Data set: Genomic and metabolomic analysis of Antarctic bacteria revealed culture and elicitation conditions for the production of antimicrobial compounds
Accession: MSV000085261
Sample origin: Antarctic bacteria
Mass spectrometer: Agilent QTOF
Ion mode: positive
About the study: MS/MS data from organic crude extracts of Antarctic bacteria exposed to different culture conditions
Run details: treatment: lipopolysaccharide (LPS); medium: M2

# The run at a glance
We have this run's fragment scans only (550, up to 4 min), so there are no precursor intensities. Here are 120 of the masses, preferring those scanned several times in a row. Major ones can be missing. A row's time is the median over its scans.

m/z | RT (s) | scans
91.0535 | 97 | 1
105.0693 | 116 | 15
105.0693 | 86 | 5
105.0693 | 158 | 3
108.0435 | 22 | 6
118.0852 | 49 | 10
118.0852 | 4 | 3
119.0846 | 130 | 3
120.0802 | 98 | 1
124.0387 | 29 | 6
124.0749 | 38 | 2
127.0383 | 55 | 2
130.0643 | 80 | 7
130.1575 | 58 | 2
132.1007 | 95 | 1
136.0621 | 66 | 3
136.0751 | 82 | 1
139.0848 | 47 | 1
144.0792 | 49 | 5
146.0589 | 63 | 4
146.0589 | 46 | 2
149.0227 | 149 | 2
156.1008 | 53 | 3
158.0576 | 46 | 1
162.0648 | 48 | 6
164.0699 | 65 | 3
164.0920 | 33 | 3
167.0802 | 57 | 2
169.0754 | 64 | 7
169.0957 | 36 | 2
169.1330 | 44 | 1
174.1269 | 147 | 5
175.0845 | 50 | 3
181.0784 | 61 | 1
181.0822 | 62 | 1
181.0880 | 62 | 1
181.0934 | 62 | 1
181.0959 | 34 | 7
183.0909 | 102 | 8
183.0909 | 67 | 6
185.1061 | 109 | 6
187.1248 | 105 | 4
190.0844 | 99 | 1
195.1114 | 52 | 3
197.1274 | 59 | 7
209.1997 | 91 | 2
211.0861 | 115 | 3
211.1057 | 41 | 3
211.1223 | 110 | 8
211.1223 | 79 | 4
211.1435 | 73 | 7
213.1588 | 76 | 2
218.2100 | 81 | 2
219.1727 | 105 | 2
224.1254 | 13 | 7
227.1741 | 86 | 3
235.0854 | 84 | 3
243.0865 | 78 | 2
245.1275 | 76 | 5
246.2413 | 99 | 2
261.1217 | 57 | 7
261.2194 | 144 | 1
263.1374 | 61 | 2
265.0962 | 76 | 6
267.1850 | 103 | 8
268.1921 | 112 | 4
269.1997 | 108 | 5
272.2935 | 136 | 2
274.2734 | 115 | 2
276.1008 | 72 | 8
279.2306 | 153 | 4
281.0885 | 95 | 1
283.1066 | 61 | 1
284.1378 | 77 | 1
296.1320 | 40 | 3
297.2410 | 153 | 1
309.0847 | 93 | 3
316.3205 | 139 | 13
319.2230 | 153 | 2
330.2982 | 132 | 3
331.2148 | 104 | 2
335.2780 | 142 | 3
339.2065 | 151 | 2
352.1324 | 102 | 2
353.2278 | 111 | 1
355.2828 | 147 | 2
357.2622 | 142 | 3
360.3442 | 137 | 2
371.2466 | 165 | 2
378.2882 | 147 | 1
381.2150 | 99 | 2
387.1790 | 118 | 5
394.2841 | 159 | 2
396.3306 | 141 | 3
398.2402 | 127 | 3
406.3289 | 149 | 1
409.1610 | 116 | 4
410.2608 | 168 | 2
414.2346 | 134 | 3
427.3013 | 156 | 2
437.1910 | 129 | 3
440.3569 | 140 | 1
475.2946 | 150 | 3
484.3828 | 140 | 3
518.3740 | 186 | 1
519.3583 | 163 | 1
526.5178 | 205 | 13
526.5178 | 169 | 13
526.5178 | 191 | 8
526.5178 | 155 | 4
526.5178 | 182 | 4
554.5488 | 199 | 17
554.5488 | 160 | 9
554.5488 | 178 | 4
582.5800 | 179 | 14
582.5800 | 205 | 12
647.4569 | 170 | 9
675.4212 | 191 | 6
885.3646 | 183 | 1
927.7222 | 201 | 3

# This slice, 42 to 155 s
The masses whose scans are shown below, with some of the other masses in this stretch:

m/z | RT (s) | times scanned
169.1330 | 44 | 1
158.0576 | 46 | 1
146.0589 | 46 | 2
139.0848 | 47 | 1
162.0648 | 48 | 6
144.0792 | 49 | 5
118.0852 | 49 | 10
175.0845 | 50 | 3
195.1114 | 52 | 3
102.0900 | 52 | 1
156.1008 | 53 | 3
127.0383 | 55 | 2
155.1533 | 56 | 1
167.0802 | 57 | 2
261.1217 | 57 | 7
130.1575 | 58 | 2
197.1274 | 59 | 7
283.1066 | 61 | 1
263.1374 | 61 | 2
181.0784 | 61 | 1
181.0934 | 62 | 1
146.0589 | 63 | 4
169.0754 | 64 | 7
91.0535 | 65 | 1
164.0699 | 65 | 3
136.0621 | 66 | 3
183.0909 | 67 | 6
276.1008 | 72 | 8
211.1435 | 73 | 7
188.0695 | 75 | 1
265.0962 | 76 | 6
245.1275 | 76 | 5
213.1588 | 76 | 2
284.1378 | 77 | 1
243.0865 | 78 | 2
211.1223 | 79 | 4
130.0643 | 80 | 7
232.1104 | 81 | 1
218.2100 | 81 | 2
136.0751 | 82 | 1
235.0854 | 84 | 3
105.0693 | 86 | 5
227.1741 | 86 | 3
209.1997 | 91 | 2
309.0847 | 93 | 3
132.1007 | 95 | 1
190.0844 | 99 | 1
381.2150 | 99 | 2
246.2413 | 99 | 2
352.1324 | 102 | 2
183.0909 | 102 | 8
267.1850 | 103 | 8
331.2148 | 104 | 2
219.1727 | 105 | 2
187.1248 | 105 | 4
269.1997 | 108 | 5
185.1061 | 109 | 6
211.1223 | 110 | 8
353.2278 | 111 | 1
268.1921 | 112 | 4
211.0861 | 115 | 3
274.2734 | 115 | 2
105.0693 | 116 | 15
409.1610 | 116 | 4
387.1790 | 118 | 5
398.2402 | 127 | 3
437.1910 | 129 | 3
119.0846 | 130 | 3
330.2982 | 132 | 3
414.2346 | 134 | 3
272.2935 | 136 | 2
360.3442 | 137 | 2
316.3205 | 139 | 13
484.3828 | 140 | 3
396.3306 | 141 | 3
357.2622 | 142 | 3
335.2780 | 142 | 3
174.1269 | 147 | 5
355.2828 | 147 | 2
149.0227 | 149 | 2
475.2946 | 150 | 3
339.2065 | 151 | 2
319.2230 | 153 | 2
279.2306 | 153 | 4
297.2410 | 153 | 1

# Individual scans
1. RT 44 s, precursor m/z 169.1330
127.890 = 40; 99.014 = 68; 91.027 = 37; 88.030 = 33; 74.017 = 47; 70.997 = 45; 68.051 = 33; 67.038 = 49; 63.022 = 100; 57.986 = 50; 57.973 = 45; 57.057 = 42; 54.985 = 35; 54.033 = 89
Ion formula probably C9H17N2O+. Some main peaks are unassigned, so the spectrum may be mixed.

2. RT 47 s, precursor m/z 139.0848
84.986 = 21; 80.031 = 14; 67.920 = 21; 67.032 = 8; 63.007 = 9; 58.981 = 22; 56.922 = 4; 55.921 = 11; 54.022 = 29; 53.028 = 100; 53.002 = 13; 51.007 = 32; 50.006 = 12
Ion formula probably C7H11N2O+. This scan alone may not settle the call. Some main peaks are unassigned, so the spectrum may be mixed.

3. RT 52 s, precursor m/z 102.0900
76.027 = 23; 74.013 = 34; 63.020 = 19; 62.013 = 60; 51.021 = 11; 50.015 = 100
Ion formula probably C5H12NO+. This scan alone may not settle the call. Some main peaks are unassigned, so the spectrum may be mixed.

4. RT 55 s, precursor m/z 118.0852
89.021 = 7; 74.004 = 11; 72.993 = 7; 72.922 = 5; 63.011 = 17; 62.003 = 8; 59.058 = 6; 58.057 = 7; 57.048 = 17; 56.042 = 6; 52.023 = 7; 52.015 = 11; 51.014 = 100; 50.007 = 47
Ion formula C5H12NO2+; adduct and structure open. This scan alone may not settle the call. Some main peaks are unassigned, so the spectrum may be mixed.

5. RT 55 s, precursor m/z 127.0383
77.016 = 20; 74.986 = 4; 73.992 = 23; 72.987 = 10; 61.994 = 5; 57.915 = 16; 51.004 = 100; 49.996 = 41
Ion formula probably C6H7O3+. This scan alone may not settle the call. Some main peaks are unassigned, so the spectrum may be mixed.

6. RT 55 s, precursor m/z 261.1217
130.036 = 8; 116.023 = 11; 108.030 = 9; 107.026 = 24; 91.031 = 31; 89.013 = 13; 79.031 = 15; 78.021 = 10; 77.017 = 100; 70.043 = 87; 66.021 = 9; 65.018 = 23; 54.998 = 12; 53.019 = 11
Ion formula C14H17N2O3+; adduct and structure open. This scan alone may not settle the call. Some main peaks are unassigned, so the spectrum may be mixed.

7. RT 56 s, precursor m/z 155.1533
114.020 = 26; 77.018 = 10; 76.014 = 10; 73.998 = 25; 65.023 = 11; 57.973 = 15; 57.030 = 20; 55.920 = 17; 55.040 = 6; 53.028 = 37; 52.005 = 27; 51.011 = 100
Ion formula probably C9H19N2+. This scan alone may not settle the call. Some main peaks are unassigned, so the spectrum may be mixed.

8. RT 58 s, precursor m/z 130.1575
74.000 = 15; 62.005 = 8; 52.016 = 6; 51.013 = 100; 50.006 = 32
Ion formula probably C8H20N+. Some main peaks are unassigned, so the spectrum may be mixed.

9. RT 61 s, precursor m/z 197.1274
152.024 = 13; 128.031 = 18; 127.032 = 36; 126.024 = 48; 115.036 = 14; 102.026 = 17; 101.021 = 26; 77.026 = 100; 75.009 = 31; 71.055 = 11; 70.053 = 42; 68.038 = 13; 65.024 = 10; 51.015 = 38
Ion formula probably C10H17N2O2+. This scan alone may not settle the call. Some main peaks are unassigned, so the spectrum may be mixed.

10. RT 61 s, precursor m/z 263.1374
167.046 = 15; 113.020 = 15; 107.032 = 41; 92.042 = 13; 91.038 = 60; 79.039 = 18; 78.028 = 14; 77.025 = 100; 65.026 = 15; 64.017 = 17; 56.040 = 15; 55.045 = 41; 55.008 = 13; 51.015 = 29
C14H19N2O3+; most likely C14H18N2O3 as [M+H]+. No structure assigned. This scan alone may not settle the call.
Peak formulas, by exact mass:
- 167.046 C7H7N2O3+ loss of C7H12
- 91.038 C3H7O3+
- 79.039 C2H7O3+
- 64.017 C4H2N+

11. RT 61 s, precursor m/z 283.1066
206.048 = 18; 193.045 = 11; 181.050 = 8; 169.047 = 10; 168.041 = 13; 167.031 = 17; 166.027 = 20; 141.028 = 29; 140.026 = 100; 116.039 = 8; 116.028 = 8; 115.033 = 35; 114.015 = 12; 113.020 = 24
Ion formula C16H15N2O3+; adduct and structure open. This scan alone may not settle the call. Some main peaks are unassigned, so the spectrum may be mixed.

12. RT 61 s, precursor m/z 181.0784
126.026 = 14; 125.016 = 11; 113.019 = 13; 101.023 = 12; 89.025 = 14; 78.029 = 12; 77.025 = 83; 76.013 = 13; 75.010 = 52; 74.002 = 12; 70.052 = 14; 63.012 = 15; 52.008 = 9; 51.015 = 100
Neutral losses: C4H8 to 125.016.

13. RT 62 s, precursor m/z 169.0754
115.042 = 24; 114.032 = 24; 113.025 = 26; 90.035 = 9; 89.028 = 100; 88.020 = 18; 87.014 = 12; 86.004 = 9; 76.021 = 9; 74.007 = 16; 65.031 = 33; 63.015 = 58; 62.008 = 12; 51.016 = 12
Ion formula C11H9N2+; adduct and structure open. This scan alone may not settle the call. Some main peaks are unassigned, so the spectrum may be mixed.

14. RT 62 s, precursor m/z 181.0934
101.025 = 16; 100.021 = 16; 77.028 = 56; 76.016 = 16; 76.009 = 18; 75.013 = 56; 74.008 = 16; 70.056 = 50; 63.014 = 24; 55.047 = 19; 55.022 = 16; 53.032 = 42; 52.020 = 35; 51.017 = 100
Unassigned.

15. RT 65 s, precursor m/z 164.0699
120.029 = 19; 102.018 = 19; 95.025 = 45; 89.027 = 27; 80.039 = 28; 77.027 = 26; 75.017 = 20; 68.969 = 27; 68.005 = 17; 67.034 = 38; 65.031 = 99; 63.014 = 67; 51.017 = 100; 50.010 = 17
Ion formula probably C9H10NO2+. This scan alone may not settle the call. Some main peaks are unassigned, so the spectrum may be mixed.

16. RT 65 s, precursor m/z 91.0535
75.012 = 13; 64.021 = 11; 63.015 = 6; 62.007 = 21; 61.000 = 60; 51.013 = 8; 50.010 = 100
Ion formula probably C7H7+. This scan alone may not settle the call. Some main peaks are unassigned, so the spectrum may be mixed.

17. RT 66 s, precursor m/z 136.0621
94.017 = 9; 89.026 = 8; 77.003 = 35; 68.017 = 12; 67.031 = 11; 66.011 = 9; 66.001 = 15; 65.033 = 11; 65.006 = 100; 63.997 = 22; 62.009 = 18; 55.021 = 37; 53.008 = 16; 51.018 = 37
Ion formula probably C5H6N5+. This scan alone may not settle the call. Some main peaks are unassigned, so the spectrum may be mixed.

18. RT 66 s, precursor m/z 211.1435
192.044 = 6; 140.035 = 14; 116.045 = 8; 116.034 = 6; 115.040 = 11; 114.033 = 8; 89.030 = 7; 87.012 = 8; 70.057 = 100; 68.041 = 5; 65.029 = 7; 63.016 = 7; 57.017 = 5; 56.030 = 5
Ion formula probably C11H19N2O2+. This scan alone may not settle the call. Some main peaks are unassigned, so the spectrum may be mixed.

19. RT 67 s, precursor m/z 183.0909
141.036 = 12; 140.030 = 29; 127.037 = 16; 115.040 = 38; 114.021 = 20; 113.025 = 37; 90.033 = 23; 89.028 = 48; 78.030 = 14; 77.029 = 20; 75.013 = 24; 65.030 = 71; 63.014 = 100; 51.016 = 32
Ion formula probably C12H11N2+. This scan alone may not settle the call. Some main peaks are unassigned, so the spectrum may be mixed.

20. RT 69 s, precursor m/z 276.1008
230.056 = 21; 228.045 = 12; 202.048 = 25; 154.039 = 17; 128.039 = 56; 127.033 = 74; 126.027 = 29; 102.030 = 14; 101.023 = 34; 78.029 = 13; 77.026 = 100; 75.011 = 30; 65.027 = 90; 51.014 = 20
Tentative formulas, best first: C10H18N3O4S+ 0.13.

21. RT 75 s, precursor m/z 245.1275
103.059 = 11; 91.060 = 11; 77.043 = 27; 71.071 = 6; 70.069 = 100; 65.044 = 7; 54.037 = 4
C14H17N2O2+; most likely C14H16N2O2 as [M+H]+. No structure assigned. Some main peaks are unassigned, so the spectrum may be mixed.

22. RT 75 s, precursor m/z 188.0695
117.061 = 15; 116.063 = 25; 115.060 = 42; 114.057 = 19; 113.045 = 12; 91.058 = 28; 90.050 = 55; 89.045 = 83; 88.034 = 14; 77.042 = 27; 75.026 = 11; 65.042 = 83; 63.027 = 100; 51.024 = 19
Ion formula probably C11H10NO2+. Some main peaks are unassigned, so the spectrum may be mixed.

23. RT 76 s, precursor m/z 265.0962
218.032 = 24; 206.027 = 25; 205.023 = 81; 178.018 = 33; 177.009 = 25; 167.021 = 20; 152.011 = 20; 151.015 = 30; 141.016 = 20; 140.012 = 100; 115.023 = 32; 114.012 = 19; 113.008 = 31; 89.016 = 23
Ion formula C16H13N2O2+; adduct and structure open. This scan alone may not settle the call. Some main peaks are unassigned, so the spectrum may be mixed.

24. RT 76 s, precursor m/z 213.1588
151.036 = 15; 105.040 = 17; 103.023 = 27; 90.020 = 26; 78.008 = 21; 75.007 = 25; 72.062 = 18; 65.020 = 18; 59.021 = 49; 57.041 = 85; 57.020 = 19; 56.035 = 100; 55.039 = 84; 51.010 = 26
Ion formula probably C11H21N2O2+. This scan alone may not settle the call. Some main peaks are unassigned, so the spectrum may be mixed.

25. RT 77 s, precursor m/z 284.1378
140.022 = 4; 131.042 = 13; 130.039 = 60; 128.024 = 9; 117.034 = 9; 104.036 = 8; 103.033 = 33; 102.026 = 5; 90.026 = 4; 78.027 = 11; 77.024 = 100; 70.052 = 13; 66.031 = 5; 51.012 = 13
Ion formula C16H18N3O2+; adduct and structure open. This scan alone may not settle the call. Some main peaks are unassigned, so the spectrum may be mixed.

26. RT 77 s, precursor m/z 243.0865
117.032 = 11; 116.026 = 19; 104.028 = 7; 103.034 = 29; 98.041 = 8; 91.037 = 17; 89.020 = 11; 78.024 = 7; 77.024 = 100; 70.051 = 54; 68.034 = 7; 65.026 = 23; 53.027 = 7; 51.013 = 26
Ion formula C12H11N4O2+; adduct and structure open. This scan alone may not settle the call. Some main peaks are unassigned, so the spectrum may be mixed.

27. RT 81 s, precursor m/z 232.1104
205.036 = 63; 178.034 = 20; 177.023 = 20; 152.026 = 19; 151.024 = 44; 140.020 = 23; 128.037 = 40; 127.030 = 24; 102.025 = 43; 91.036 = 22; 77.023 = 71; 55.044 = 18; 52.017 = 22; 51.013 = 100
Ion formula probably C15H15NNa+. Another ion of the same compound would help confirm this. Some main peaks are unassigned, so the spectrum may be mixed.

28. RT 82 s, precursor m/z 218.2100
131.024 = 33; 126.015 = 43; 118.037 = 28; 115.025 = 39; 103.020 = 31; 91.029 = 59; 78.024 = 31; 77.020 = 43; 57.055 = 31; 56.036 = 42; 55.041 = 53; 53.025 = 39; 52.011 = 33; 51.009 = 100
Ion formula probably C12H28NO2+. This scan alone may not settle the call. Some main peaks are unassigned, so the spectrum may be mixed.

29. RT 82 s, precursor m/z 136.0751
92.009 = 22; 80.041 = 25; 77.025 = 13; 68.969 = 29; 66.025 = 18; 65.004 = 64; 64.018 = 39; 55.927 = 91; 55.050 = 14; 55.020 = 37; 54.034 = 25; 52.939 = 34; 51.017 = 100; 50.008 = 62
Ion formula C8H10NO+; adduct and structure open. This scan alone may not settle the call. Some main peaks are unassigned, so the spectrum may be mixed.

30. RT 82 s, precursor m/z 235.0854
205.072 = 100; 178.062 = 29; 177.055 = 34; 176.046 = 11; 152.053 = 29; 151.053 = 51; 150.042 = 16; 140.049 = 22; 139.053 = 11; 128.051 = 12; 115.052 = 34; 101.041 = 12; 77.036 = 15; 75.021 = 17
Ion formula C15H11N2O+; adduct and structure open. This scan alone may not settle the call.

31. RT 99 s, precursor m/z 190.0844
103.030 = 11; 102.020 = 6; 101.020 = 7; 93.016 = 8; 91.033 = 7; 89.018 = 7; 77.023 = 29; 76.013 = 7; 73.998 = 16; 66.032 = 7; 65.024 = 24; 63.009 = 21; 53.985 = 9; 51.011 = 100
Ion formula probably C11H12NO2+. This scan alone may not settle the call.

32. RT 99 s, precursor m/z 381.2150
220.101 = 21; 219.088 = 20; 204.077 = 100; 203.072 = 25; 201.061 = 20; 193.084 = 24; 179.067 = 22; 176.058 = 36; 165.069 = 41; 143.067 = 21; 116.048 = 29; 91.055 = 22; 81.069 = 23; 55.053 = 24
By mass alone: 55.053 C4H7+.

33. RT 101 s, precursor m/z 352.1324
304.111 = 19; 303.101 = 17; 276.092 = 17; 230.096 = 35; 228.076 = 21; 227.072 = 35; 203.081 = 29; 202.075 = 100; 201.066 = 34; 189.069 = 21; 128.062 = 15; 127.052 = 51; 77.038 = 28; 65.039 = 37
Reads as metal adduct ion.

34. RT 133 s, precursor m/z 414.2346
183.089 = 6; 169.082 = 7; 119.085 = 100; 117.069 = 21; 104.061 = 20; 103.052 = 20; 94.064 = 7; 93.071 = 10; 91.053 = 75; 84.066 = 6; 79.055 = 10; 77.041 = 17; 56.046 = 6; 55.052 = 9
By mass alone: 93.071 C7H9+, 79.055 C6H7+.

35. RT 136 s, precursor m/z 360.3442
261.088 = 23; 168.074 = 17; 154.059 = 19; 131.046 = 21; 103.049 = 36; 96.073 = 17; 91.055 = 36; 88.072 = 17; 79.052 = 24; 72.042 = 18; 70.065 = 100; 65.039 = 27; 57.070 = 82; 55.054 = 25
By mass alone: 70.065 C4H8N+, 65.039 C5H5+, 57.070 C4H9+, 55.054 C4H7+. Possible markers: 70.065 (proline immonium).

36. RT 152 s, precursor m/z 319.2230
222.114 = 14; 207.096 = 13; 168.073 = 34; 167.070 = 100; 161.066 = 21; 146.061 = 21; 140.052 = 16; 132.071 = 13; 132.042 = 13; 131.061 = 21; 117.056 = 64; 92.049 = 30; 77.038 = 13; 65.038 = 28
Ion formula C18H32NaO3+; adduct and structure open. Another ion of the same compound would help confirm this. Some main peaks are unassigned, so the spectrum may be mixed.

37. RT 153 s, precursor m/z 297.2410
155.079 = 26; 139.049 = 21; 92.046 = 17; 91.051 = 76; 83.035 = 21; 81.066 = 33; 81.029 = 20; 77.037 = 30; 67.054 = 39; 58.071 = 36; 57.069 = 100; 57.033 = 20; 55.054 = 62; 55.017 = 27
Ion formula probably C18H33O3+. Some main peaks are unassigned, so the spectrum may be mixed.

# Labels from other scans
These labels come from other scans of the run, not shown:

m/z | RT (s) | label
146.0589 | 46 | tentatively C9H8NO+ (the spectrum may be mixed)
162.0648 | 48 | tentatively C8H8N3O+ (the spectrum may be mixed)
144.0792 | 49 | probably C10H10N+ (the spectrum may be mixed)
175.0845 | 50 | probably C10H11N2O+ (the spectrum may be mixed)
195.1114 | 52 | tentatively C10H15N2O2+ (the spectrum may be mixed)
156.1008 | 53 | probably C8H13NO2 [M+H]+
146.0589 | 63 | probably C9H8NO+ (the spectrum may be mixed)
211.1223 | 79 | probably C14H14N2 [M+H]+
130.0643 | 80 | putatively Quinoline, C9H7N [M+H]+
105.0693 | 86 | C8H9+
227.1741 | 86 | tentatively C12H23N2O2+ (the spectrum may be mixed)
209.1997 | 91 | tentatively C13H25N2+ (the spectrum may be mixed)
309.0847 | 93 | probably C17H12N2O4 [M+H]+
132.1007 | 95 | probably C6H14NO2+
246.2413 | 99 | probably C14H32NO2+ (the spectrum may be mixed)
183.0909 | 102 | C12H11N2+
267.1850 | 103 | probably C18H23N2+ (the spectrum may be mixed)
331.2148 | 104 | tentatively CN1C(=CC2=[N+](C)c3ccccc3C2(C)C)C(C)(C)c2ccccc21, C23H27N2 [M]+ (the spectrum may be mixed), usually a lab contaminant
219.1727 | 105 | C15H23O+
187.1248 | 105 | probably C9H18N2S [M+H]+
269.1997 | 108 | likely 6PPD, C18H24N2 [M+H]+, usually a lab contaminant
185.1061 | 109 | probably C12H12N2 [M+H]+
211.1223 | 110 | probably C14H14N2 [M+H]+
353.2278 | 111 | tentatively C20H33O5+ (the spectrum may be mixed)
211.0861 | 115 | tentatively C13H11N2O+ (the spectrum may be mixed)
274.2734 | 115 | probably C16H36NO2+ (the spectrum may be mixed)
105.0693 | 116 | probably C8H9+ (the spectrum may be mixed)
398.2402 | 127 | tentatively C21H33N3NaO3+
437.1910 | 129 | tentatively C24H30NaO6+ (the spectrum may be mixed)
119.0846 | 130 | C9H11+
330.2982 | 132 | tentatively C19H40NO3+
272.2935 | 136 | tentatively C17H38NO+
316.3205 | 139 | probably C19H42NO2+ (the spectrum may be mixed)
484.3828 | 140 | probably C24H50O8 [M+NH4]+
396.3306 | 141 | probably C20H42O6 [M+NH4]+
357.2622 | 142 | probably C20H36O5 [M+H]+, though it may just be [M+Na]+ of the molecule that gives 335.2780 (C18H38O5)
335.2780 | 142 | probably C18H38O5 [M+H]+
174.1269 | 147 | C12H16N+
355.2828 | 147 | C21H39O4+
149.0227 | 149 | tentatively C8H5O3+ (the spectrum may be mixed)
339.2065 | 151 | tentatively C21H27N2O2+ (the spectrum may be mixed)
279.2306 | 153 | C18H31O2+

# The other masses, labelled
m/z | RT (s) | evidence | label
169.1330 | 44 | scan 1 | tentatively C9H17N2O+ (the spectrum may be mixed)
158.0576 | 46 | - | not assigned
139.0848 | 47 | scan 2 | tentatively C7H11N2O+ (the spectrum may be mixed)
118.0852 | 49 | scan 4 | probably C5H12NO2+ (the spectrum may be mixed)
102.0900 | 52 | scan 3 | tentatively C5H12NO+ (the spectrum may be mixed)
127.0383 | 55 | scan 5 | tentatively C6H7O3+ (the spectrum may be mixed)
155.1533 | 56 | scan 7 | tentatively C9H19N2+ (the spectrum may be mixed)
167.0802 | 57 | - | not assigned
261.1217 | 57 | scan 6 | probably C14H17N2O3+ (the spectrum may be mixed)
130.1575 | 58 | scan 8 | tentatively C8H20N+ (the spectrum may be mixed)
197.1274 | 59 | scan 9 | tentatively C10H17N2O2+ (the spectrum may be mixed)
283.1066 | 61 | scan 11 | probably C16H15N2O3+ (the spectrum may be mixed)
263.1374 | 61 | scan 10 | probably C14H18N2O3 [M+H]+
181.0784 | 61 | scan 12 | not assigned
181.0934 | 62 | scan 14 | not assigned
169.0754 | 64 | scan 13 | probably C11H9N2+ (the spectrum may be mixed)
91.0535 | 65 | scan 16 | tentatively C7H7+ (the spectrum may be mixed)
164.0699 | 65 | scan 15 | tentatively C9H10NO2+ (the spectrum may be mixed)
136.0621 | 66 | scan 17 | tentatively C5H6N5+ (the spectrum may be mixed)
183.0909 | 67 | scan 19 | tentatively C12H11N2+ (the spectrum may be mixed)
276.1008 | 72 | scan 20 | not assigned
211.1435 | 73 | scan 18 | tentatively C11H19N2O2+ (the spectrum may be mixed)
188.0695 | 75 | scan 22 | tentatively C11H10NO2+ (the spectrum may be mixed)
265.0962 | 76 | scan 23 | probably C16H13N2O2+ (the spectrum may be mixed)
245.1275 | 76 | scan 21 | probably C14H16N2O2 [M+H]+ (the spectrum may be mixed)
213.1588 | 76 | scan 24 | tentatively C11H21N2O2+ (the spectrum may be mixed)
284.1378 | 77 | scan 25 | probably C16H18N3O2+ (the spectrum may be mixed)
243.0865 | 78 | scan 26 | probably C12H11N4O2+ (the spectrum may be mixed)
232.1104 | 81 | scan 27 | tentatively C15H15NNa+ (the spectrum may be mixed)
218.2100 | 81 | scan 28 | tentatively C12H28NO2+ (the spectrum may be mixed)
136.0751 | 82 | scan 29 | probably C8H10NO+ (the spectrum may be mixed)
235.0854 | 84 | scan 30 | probably C15H11N2O+
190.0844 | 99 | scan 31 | tentatively C11H12NO2+
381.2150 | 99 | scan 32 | not assigned
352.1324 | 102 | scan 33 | probably a metal adduct ion
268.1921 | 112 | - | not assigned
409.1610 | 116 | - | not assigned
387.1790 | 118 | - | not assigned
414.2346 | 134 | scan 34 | not assigned
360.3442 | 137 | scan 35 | not assigned
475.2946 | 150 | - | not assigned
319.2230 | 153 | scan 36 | probably C18H32NaO3+ (the spectrum may be mixed)
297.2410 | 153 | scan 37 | tentatively C18H33O3+ (the spectrum may be mixed)